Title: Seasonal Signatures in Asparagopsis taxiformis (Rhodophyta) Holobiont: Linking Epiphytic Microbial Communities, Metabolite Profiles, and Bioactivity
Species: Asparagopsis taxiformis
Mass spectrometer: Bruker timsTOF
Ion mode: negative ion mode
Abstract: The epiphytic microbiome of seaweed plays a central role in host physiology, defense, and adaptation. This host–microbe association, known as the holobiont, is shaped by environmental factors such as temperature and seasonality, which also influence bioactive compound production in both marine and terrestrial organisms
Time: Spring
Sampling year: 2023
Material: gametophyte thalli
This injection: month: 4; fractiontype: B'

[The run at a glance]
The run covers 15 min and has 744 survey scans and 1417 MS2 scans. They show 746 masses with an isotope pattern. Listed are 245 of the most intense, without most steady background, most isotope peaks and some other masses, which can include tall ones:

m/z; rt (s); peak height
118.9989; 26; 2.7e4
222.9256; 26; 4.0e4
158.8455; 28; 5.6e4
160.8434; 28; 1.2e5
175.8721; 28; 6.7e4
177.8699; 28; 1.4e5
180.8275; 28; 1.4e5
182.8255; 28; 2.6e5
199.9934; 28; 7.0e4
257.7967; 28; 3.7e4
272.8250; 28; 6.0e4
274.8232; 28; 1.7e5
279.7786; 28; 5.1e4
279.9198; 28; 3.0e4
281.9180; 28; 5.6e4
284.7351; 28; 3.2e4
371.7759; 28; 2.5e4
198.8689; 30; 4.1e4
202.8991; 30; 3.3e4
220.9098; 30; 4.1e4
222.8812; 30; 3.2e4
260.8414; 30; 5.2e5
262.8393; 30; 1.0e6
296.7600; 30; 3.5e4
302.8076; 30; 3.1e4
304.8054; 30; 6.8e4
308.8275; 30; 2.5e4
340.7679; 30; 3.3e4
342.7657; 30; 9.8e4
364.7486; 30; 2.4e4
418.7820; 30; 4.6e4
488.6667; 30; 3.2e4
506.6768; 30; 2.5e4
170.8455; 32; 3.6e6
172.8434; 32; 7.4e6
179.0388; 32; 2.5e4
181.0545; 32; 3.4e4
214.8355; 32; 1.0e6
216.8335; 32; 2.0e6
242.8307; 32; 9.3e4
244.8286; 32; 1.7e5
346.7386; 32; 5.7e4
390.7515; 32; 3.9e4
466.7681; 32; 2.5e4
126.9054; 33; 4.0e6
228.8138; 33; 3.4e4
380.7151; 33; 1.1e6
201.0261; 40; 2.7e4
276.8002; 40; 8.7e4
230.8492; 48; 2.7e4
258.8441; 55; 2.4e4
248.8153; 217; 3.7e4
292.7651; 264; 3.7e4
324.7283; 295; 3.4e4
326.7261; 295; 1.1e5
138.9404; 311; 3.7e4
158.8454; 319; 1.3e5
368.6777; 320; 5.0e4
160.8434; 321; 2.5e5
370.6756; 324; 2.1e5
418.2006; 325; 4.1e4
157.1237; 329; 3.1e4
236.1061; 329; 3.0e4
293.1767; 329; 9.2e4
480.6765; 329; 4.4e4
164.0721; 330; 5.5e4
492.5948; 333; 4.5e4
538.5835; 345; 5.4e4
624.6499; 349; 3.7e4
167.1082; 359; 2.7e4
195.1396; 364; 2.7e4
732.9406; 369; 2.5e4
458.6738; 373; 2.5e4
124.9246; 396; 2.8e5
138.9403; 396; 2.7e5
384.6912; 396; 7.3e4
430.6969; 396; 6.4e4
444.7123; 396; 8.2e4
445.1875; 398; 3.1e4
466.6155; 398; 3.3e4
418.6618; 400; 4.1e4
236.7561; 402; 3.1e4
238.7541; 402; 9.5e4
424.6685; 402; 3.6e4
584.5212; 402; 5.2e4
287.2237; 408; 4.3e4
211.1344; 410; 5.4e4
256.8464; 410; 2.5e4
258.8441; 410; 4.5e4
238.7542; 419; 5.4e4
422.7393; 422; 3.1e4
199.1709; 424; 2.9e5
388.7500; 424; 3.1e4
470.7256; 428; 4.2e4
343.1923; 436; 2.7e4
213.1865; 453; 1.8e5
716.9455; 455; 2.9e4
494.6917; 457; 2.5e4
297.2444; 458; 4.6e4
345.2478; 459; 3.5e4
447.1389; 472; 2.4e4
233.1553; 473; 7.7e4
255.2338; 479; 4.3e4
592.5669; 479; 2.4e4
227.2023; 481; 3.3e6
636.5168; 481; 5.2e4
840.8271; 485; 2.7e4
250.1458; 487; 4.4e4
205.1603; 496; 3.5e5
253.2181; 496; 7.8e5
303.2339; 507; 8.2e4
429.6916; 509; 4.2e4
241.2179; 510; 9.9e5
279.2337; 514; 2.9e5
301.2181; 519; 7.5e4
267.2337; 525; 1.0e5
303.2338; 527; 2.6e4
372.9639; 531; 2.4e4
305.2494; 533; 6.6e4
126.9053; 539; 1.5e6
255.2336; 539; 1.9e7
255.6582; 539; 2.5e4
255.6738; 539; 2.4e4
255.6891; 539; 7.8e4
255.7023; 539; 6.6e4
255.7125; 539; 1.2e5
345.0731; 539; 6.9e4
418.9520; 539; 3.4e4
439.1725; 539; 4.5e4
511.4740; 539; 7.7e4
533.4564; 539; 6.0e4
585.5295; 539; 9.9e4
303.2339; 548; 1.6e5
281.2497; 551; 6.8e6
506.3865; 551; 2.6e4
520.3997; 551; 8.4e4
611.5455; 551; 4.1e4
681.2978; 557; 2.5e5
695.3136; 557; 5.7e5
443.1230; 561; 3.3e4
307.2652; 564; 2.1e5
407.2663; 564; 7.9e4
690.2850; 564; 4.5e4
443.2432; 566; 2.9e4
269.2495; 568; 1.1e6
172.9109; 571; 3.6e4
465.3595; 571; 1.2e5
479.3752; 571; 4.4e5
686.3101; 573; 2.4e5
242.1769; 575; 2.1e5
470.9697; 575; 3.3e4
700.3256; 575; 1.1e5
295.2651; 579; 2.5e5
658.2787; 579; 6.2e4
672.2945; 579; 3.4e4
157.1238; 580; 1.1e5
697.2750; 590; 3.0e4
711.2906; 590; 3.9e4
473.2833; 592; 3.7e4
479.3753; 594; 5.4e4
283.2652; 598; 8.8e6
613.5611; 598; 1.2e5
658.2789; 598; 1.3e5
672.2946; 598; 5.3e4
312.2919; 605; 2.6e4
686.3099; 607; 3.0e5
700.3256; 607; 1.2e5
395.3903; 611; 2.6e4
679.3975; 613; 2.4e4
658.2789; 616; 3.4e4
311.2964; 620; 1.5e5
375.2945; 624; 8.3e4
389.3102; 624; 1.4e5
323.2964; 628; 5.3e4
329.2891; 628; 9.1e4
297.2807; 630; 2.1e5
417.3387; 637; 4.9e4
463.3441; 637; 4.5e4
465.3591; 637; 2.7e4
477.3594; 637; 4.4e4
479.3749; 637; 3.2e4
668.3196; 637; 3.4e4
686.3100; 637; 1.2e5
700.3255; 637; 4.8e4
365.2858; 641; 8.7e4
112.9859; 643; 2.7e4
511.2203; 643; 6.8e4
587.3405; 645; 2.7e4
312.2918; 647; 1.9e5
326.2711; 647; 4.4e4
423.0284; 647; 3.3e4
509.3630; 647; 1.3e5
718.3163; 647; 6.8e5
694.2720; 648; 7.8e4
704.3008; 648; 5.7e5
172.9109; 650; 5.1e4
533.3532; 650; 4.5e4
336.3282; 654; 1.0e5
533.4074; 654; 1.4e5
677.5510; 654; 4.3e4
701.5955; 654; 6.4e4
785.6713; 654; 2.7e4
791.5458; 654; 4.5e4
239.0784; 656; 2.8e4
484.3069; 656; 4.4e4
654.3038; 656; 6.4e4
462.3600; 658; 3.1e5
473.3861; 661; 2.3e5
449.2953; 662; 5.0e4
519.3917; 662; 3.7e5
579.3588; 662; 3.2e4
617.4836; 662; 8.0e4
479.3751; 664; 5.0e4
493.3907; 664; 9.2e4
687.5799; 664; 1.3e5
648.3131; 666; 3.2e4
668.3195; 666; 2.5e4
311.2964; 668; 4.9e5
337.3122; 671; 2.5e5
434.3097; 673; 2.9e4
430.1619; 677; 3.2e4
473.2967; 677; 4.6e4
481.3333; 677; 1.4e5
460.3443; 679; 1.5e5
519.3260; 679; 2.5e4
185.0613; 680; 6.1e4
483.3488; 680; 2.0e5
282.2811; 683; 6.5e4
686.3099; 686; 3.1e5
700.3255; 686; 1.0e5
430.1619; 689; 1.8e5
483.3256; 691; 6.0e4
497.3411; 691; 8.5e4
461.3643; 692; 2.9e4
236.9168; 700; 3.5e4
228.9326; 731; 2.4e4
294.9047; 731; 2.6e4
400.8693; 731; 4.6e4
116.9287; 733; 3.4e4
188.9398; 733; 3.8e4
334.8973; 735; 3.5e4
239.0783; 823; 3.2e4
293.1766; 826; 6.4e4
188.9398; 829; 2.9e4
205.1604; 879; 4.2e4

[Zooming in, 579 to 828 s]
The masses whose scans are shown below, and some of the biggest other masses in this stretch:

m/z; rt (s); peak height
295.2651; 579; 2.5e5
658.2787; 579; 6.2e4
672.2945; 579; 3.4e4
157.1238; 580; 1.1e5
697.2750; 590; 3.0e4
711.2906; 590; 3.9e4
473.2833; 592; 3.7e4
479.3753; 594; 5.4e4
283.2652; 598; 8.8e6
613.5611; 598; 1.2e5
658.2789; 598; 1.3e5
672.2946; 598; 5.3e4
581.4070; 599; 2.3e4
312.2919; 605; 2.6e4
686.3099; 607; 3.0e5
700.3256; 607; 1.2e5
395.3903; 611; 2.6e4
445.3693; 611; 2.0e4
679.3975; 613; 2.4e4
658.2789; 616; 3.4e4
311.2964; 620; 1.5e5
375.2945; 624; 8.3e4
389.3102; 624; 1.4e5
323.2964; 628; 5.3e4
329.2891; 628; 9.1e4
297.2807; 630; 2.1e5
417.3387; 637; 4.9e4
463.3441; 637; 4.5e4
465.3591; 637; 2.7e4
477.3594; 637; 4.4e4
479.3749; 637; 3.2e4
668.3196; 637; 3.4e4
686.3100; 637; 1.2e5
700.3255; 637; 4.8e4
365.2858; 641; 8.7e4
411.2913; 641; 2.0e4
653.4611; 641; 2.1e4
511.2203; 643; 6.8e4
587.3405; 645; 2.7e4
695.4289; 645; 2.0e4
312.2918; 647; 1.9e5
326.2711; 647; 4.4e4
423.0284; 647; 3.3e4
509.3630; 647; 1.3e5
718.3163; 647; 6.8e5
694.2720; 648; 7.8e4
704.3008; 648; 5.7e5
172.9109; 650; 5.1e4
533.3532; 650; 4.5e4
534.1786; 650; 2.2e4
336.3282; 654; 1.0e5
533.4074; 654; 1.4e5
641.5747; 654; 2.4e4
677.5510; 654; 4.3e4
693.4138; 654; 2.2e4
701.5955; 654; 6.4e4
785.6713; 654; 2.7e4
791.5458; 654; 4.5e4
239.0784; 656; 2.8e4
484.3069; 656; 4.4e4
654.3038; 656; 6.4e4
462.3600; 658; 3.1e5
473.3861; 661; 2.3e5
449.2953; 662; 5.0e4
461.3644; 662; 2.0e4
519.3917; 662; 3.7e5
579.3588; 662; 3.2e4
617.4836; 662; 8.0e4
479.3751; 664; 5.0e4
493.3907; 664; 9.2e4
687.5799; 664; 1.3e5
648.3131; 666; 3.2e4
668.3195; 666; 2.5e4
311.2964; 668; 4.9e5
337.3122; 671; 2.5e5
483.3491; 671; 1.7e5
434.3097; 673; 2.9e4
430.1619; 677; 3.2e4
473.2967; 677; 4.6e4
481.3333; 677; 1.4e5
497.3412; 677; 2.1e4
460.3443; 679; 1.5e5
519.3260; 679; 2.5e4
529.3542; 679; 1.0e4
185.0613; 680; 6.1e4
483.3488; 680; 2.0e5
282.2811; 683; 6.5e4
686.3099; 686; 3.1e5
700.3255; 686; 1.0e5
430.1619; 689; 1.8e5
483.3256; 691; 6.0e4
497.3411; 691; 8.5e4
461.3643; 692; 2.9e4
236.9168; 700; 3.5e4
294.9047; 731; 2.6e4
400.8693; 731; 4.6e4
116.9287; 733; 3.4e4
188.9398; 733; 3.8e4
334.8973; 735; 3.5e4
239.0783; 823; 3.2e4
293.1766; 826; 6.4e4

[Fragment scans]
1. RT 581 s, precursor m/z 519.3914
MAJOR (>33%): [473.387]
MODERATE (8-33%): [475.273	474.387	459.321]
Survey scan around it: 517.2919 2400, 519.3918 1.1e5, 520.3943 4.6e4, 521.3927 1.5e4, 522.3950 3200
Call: Best ion formula, uncertain: C28H55O8-.
Assigned peaks: m/z 473.387 C27H53O6- (CH2O2 lost)

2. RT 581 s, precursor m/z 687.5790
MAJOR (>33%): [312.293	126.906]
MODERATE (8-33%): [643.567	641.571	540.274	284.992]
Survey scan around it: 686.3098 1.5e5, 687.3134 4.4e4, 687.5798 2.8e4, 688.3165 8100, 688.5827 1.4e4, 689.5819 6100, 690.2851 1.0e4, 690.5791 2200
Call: Likely inorganic or metal-containing ion. The spectrum may be mixed.

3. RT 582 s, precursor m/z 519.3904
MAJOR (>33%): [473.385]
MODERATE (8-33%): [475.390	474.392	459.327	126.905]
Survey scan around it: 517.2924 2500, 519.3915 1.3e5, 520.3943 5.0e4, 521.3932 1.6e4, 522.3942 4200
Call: Best ion formula, uncertain: C28H55O8-.
Assigned peaks: m/z 473.385 C27H53O6- (CH2O2 lost)

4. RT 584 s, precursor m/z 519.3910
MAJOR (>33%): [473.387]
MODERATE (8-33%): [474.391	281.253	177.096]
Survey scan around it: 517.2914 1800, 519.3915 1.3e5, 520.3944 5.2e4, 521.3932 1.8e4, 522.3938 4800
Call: Best ion formula, uncertain: C28H55O8-.
Assigned peaks: m/z 473.387 C27H53O6- (CH2O2 lost)

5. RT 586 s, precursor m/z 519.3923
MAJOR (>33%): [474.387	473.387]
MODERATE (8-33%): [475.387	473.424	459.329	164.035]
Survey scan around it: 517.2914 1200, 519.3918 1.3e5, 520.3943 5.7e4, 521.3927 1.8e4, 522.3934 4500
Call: Best ion formula, uncertain: C28H55O8-. A better scan would help confirm this.
Assigned peaks: m/z 473.387 C27H53O6- (CH2O2 lost)

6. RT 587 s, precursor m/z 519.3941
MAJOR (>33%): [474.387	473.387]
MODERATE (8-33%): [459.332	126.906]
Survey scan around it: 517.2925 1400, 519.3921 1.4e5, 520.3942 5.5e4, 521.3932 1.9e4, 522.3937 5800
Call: Best ion formula, uncertain: C34H51N2O2-. A better scan would help confirm this.

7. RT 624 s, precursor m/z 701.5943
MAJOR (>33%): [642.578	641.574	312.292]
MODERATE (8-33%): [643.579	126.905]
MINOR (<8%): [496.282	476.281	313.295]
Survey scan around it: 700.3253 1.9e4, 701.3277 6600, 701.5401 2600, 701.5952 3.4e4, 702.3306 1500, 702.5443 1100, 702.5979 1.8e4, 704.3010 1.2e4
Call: Best ion formula, uncertain: C41H81O8-. Another ion of the same compound would help confirm this.
Assigned peaks: m/z 641.574 C39H77O6- (C2H4O2 lost)

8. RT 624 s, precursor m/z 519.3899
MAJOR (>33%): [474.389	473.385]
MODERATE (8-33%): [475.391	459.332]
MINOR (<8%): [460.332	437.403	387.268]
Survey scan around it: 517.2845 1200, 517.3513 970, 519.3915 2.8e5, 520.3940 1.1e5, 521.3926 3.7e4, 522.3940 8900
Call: Best ion formula, uncertain: C28H55O8-. A better scan would help confirm this.
Assigned peaks: m/z 473.385 C27H53O6- (CH2O2 lost); m/z 459.332 C25H47O7- (C3H8O lost)

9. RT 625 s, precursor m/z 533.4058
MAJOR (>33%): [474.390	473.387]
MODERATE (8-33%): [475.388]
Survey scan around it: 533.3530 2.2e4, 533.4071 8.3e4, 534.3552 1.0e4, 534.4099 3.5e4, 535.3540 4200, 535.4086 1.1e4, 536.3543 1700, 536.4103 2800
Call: Best ion formula, uncertain: C29H57O8-. Another ion of the same compound would help confirm this.
Assigned peaks: m/z 473.387 C27H53O6- (C2H4O2 lost)

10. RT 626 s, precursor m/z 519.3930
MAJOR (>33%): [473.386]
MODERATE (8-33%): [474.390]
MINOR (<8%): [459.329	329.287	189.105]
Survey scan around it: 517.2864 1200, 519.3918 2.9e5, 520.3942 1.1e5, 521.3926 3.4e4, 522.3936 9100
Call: Composition C28H55O8-; not identified further. A better scan would help confirm this.
Assigned peaks: m/z 473.386 C27H53O6- (CH2O2 lost)

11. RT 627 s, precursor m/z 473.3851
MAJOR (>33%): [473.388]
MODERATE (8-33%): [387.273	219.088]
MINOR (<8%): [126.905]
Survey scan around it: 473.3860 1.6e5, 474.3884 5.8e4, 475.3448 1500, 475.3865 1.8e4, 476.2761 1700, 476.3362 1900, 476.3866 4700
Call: This mass peaks at the same time as that of scan 1, which has this ion among its fragments, so it may be a piece broken off in the ion source. Without that clue: Best ion formula, uncertain: C27H53O6-. A better scan would help confirm this.
Assigned peaks: m/z 473.388 precursor; m/z 219.088 C9H15O6-

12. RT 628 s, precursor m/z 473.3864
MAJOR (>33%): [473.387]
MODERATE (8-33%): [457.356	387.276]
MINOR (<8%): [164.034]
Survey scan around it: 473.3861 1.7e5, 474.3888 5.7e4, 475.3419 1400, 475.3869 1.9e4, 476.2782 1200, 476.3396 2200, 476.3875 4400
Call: This mass peaks at the same time as that of scan 1, which has this ion among its fragments, so it may be a piece formed before the scan. From this scan alone: Best ion formula, uncertain: C27H53O6-. A better scan would help confirm this.

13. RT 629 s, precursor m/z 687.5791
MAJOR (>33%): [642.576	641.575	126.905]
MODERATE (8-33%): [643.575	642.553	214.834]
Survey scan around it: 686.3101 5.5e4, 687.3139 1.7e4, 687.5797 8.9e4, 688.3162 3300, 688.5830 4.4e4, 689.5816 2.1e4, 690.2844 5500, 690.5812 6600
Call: Best ion formula, uncertain: C40H79O8-. A better scan would help confirm this.

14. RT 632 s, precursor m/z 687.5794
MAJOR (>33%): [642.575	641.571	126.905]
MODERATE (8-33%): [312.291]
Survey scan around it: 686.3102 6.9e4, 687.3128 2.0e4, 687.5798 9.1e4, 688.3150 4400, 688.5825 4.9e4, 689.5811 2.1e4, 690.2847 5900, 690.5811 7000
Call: Best ion formula, uncertain: C40H79O8-. A better scan would help confirm this.

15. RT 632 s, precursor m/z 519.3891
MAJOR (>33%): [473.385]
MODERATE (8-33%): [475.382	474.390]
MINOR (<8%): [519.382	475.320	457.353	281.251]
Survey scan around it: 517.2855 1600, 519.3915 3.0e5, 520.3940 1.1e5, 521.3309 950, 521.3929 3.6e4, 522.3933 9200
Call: Composition C28H55O8-; not identified further. A better scan would help confirm this.
Assigned peaks: m/z 473.385 C27H53O6- (CH2O2 lost); m/z 457.353 C26H49O6- (C2H6O2 lost)

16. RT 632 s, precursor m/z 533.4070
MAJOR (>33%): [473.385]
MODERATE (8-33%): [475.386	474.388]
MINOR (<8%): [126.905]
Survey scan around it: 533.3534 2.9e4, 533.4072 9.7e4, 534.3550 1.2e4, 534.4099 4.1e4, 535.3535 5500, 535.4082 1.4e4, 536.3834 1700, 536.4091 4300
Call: Best ion formula, uncertain: C29H57O8-. Another ion of the same compound would help confirm this.
Assigned peaks: m/z 473.385 C27H53O6- (C2H4O2 lost)

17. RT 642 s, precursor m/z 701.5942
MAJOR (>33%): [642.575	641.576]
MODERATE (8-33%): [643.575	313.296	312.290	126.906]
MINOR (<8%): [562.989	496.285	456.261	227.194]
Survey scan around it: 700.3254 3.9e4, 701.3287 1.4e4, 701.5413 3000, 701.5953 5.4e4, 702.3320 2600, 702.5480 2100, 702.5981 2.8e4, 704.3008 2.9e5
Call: Best ion formula, uncertain: C41H81O8-. Another ion of the same compound would help confirm this.

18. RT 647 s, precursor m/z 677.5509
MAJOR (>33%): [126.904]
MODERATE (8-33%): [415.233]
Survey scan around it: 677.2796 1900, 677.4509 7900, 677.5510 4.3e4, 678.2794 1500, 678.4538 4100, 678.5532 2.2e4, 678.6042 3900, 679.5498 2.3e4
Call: This mass peaks at the same time as that of scan 7, and the two masses fit one molecule, C39H78O6, as [M+CH3COO]- there and [M+Cl]- here. The ion is then C39H78ClO6-.

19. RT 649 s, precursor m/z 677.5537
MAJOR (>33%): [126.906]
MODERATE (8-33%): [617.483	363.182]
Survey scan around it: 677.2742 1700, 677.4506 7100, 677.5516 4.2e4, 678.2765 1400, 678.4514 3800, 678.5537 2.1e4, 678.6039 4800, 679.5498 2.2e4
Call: This mass peaks at the same time as that of scan 7, and together they fit one molecule, C39H78O6, as [M+CH3COO]- there and [M+Cl]- here. Without that clue: Likely inorganic or metal-containing ion. A better scan would help confirm this.

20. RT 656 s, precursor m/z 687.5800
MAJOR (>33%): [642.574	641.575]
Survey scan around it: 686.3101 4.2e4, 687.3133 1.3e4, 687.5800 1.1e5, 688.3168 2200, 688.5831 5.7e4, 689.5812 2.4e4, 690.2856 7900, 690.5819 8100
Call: Likely inorganic or metal-containing ion.

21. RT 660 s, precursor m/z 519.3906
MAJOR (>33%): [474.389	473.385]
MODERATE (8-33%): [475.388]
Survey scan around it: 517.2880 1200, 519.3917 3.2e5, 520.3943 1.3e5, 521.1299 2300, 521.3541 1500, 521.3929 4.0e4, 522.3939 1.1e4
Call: Best ion formula, uncertain: C28H55O8-. A better scan would help confirm this.
Assigned peaks: m/z 473.385 C27H53O6- (CH2O2 lost)

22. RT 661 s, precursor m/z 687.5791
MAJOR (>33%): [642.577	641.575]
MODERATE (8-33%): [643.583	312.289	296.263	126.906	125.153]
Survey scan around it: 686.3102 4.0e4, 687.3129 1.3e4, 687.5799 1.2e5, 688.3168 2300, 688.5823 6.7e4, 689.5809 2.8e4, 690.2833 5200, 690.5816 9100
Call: Likely inorganic or metal-containing ion.

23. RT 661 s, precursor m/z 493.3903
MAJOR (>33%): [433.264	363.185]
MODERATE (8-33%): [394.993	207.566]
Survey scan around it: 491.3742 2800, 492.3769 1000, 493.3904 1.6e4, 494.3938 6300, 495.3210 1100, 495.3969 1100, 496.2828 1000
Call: Best ion formula, uncertain: C30H53O5-. Another ion of the same compound would help confirm this. Much of the strong signal is not assigned to this ion.

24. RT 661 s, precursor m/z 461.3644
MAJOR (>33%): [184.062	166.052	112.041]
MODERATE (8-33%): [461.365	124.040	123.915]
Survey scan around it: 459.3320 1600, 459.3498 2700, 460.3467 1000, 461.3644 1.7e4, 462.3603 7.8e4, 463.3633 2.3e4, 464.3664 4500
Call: Best ion formula, uncertain: C29H49O4-. Another ion of the same compound would help confirm this. Much of the strong signal is not assigned to this ion.

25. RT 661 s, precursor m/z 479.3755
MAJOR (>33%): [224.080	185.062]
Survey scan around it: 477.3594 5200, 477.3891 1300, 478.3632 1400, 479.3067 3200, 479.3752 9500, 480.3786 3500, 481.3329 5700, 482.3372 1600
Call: Best ion formula, uncertain: C29H51O5-. A better scan would help confirm this.
Assigned peaks: m/z 185.062 C12H9O2-
Candidates for C27H48O3 [M+CH3COO]-, with the chance of each: Cholestane-3,5,6-triol, CC(C)CCCC(C)C1CCC2C3CC(O)C4(O)CC(O)CCC4(C)C3CCC12C, p=13%; other, p=87%

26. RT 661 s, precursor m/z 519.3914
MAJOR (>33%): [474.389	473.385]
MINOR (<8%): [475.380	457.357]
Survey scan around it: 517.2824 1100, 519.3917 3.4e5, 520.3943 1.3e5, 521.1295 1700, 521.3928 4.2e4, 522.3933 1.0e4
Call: Best ion formula, uncertain: C28H55O8-. A better scan would help confirm this.
Assigned peaks: m/z 473.385 C27H53O6- (CH2O2 lost)

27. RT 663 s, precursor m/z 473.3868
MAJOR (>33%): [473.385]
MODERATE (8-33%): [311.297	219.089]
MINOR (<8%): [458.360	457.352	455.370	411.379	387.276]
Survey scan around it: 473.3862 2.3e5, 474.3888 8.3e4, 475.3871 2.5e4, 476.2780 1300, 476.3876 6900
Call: This mass peaks at the same time as that of scan 1, whose fragments include this mass, so it may be a piece formed before the scan. Without that clue: Best ion formula, uncertain: C27H53O6-. Another ion of the same compound would help confirm this.

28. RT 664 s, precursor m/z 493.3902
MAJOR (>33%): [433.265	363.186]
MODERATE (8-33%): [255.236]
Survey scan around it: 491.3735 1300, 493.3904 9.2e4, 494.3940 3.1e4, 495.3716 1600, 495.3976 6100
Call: Best ion formula, uncertain: C30H53O5-. Another ion of the same compound would help confirm this. Much of the strong signal is not assigned to this ion.

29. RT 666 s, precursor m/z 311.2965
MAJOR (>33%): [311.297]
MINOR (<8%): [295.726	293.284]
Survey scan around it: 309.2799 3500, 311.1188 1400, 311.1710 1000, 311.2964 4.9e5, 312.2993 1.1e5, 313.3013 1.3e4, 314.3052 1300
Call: Composition C20H39O2-; not identified further. A better scan would help confirm this.
Assigned peaks: m/z 311.297 precursor; m/z 293.284 C20H37O- (H2O lost)
Candidates for C20H40O2 [M-H]-, with the chance of each: eicosanoate, CCCCCCCCCCCCCCCCCCCC(=O)O, p=20%; other, p=80%

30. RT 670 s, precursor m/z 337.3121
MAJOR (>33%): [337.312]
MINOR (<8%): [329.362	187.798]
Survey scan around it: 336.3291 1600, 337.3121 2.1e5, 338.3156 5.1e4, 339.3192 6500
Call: Composition C22H41O2-; not identified further. A better scan would help confirm this.

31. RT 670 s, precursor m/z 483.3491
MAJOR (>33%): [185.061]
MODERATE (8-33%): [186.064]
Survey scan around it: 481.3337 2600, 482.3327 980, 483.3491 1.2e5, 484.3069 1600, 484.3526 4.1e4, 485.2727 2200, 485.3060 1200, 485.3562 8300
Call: Likely formula C31H48O4 ([M-H]-, ion C31H47O4-). Class: Prenol lipids.
Assigned peaks: m/z 185.061 C12H9O2-
Candidates for C31H48O4 [M-H]-, with the chance of each: CC1=C(CC(O)C(C)(O)CCCC(C)CCCC(C)CCCC(C)C)C(=O)c2ccccc2C1=O (in silico), p=13%; CC1=C(CC(OO)C(C)CCCC(C)CCCC(C)CCCC(C)C)C(=O)c2ccccc2C1=O, p=4%; other, p=83%

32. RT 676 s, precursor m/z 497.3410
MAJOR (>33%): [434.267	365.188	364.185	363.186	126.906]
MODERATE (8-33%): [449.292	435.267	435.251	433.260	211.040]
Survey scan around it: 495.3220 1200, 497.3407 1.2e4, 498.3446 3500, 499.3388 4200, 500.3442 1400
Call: Best ion formula, uncertain: C29H50ClO4-. Another ion of the same compound would help confirm this. Much of the strong signal is not assigned to this ion.

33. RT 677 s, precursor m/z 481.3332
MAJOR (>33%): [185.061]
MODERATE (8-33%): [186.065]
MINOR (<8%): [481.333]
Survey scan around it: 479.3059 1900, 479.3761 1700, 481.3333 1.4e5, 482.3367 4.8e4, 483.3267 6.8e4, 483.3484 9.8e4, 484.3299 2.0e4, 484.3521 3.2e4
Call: Likely formula C31H46O4 ([M-H]-, ion C31H45O4-).
Assigned peaks: m/z 481.333 precursor; m/z 185.061 C12H9O2-

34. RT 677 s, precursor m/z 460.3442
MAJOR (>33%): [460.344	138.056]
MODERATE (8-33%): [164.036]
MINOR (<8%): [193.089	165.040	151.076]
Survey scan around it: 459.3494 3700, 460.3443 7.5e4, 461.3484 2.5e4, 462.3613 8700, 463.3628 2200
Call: Best ion formula, uncertain: C28H46NO4-.
Assigned peaks: m/z 460.344 precursor; m/z 164.036 C8H6NO3-; m/z 151.076 C9H11O2-; m/z 138.056 C7H8NO2-
Candidates for C28H47NO4 [M-H]-, with the chance of each: CC(=CCOC(=O)CCC1=C(C)C(O)=NC1=O)CCCC(C)CCCC(C)CCCC(C)C, p=45%; other, p=55%

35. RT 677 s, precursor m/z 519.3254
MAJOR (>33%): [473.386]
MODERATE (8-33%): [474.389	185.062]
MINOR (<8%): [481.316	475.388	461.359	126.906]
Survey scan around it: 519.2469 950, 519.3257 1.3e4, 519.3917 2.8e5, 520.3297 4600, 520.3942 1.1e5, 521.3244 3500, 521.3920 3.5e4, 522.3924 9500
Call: Best ion formula, uncertain: C31H48ClO4-. Another ion of the same compound would help confirm this. Much of the strong signal is not assigned to this ion. The spectrum may be mixed.

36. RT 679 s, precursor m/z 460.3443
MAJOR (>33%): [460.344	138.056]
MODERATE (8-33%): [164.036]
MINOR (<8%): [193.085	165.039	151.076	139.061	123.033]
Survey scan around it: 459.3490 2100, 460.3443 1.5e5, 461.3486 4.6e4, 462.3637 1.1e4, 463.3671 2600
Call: Best ion formula, uncertain: C28H46NO4-.
Assigned peaks: m/z 460.344 precursor; m/z 164.036 C8H6NO3-; m/z 151.076 C9H11O2-; m/z 138.056 C7H8NO2-
Candidates for C28H47NO4 [M-H]-, with the chance of each: CC(=CCOC(=O)CCC1=C(C)C(O)=NC1=O)CCCC(C)CCCC(C)CCCC(C)C, p=45%; other, p=55%

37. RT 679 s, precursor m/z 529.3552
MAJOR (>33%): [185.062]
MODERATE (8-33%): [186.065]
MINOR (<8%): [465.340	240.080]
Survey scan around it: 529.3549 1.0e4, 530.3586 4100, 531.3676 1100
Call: Elutes with scan 35, and the two masses fit one molecule, C31H48O4, as [M+Cl]- there and [M+HCOO]- here. The ion is then C32H49O6-.
Assigned peaks: m/z 185.062 C12H9O2-

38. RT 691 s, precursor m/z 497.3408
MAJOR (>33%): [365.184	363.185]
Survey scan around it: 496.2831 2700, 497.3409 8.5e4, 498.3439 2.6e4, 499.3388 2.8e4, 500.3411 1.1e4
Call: Composition C29H50ClO4-; not identified further. Another ion of the same compound would help confirm this. Much of the strong signal is not assigned to this ion.

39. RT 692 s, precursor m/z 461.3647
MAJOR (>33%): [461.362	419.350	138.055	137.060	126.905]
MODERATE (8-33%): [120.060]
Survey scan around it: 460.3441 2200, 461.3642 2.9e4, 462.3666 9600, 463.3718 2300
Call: Composition C29H49O4-; not identified further. A better scan would help confirm this.

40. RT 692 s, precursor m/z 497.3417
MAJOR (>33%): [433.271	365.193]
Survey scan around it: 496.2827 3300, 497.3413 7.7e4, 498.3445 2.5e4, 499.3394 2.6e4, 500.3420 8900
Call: Best ion formula, uncertain: C29H50ClO4-. Another ion of the same compound would help confirm this. Much of the strong signal is not assigned to this ion.

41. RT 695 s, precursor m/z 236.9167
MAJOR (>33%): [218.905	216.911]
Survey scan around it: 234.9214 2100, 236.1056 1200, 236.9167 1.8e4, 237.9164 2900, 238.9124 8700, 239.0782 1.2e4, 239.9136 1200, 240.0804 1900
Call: Likely inorganic or metal-containing ion. A better scan would help confirm this.

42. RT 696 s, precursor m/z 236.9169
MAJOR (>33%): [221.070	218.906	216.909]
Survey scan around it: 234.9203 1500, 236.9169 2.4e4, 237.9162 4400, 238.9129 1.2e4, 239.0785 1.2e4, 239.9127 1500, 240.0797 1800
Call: Likely inorganic or metal-containing ion. A better scan would help confirm this.

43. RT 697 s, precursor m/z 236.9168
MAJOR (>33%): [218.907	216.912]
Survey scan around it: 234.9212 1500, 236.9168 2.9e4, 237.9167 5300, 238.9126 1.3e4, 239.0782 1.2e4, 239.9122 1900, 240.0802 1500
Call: Likely inorganic or metal-containing ion. A better scan would help confirm this.

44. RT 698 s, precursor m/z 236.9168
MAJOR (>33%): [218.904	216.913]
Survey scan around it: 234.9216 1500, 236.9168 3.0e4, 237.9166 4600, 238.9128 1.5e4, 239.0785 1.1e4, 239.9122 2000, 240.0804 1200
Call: Likely inorganic or metal-containing ion. A better scan would help confirm this.

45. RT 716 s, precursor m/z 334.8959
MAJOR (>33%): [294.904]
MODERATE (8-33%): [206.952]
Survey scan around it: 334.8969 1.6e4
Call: Likely inorganic or metal-containing ion. A better scan would help confirm this.

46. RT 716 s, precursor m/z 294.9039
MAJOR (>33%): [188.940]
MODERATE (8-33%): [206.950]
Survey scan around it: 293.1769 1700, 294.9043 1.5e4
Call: Likely inorganic or metal-containing ion. A better scan would help confirm this.

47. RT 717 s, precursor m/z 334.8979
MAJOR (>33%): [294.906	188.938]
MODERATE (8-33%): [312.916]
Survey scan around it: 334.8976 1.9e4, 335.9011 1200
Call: Likely inorganic or metal-containing ion.

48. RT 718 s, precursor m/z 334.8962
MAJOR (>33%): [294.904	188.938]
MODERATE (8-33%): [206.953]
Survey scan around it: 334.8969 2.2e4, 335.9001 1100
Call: Likely inorganic or metal-containing ion.

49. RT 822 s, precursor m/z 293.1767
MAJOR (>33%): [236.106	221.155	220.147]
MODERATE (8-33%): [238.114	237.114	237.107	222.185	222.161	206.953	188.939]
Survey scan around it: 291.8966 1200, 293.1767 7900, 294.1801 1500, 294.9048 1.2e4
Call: Likely formula C17H26O4 ([M-H]-, ion C17H25O4-).
Assigned peaks: m/z 237.114 C13H17O4- (C4H8 lost); m/z 236.106 C13H16O4-•; m/z 221.155 C14H21O2- (C3H4O2 lost); m/z 220.147 C14H20O2-•
Candidates for C17H26O4 [M-H]-, with the chance of each: CC(C)(C)C1=CC(O)(CCC(=O)O)C=C(C(C)(C)C)C1=O, p=33%; 2-(3,5-ditert-butyl-4-hydroxyphenoxy)propanoic acid, CC(Oc1cc(C(C)(C)C)c(O)c(C(C)(C)C)c1)C(=O)O, p=10%; other, p=57%

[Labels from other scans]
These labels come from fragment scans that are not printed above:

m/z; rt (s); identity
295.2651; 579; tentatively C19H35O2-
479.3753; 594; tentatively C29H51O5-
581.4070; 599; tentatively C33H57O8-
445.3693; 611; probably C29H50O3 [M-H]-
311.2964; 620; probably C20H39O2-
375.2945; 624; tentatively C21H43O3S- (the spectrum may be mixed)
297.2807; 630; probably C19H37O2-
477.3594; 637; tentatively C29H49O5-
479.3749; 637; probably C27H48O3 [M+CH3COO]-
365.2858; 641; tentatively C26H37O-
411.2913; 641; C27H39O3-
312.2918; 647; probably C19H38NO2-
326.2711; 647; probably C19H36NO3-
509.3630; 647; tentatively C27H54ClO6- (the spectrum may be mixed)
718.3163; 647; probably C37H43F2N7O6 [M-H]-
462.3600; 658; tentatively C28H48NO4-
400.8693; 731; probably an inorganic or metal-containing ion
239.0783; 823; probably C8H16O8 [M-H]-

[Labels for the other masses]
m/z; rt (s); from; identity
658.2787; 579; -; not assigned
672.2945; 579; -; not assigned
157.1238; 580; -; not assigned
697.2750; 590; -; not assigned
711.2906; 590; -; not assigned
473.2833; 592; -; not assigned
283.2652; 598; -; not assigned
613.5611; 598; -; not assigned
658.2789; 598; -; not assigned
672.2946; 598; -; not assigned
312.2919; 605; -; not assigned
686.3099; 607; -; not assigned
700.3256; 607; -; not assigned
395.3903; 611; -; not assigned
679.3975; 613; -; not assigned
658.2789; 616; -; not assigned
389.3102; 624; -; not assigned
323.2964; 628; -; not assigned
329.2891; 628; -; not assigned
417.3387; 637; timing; probably [M-H]- of the molecule that gives 477.3594 (tentatively C27H46O3)
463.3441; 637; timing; probably [M+HCOO]- of the molecule that gives 477.3594 (tentatively C27H46O3)
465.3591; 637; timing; probably [M+HCOO]- of the molecule that gives 479.3749 (C27H48O3)
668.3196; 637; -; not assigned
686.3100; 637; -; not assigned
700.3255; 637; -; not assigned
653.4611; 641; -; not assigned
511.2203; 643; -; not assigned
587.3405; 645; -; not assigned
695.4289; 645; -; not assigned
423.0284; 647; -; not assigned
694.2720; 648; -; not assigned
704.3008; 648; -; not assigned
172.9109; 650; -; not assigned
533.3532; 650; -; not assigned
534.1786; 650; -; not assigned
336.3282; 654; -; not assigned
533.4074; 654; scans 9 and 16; tentatively C29H57O8-
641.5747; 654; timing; probably [M-H]- of the molecule that gives 701.5955 (tentatively C39H78O6)
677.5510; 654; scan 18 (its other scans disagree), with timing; probably [M+Cl]- of the molecule that gives 701.5955 (tentatively C39H78O6)
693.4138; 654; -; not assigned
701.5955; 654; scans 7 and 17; tentatively C41H81O8-, which with 641.5747 and 677.5510 fits [M+CH3COO]- of C39H78O6
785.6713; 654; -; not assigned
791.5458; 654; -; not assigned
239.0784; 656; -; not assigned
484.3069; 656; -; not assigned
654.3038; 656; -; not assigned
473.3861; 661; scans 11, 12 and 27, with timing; C27H53O6-, probably an in-source fragment of the molecule that gives 519.3917 (tentatively C28H55O8-)
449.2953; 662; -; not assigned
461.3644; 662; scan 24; tentatively C29H49O4- (the spectrum may be mixed)
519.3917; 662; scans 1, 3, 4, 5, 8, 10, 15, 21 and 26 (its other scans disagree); tentatively C28H55O8-
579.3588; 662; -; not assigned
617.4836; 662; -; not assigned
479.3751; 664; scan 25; tentatively C29H51O5-
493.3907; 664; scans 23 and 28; tentatively C30H53O5- (the spectrum may be mixed)
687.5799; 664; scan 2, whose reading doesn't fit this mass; not assigned
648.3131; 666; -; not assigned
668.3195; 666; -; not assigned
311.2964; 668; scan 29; probably C20H39O2-
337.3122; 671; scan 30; probably C22H41O2-
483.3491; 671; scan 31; probably C31H48O4 [M-H]-
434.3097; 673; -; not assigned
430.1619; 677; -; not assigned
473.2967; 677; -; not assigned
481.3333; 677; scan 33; probably C31H46O4 [M-H]-
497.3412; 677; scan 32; tentatively C29H50ClO4- (the spectrum may be mixed)
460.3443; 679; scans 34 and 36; tentatively C28H46NO4-
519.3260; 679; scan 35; tentatively C31H48ClO4- (the spectrum may be mixed), which with 483.3488 and 529.3542 fits [M+Cl]- of C31H48O4
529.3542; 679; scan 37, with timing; probably [M+HCOO]- of the molecule that gives 519.3260 (tentatively C31H48O4)
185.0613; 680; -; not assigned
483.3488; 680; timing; probably [M-H]- of the molecule that gives 519.3260 (tentatively C31H48O4)
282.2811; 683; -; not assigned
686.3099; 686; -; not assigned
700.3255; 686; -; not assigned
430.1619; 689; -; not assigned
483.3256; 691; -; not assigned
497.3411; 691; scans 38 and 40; probably C29H50ClO4- (the spectrum may be mixed)
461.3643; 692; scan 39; probably C29H49O4-
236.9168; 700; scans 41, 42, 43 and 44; probably an inorganic or metal-containing ion
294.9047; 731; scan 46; probably an inorganic or metal-containing ion
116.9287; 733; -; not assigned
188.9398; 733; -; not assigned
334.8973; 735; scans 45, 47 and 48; probably an inorganic or metal-containing ion
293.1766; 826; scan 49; probably C17H26O4 [M-H]-

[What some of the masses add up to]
- At 637 s, 2 masses probably come from one molecule, C27H48O3: 479.3749 [M+CH3COO]- and 465.3591 [M+HCOO]-.
- At 637 s, 3 masses probably come from one molecule, C27H46O3: 477.3594 [M+CH3COO]-, 417.3387 [M-H]- and 463.3441 [M+HCOO]-.
- At 654 s, 3 masses probably come from one molecule, C39H78O6: 701.5955 [M+CH3COO]-, 641.5747 [M-H]- and 677.5510 [M+Cl]-.
- At 679 s, 3 masses probably come from one molecule, C31H48O4: 519.3260 [M+Cl]-, 483.3488 [M-H]- and 529.3542 [M+HCOO]-.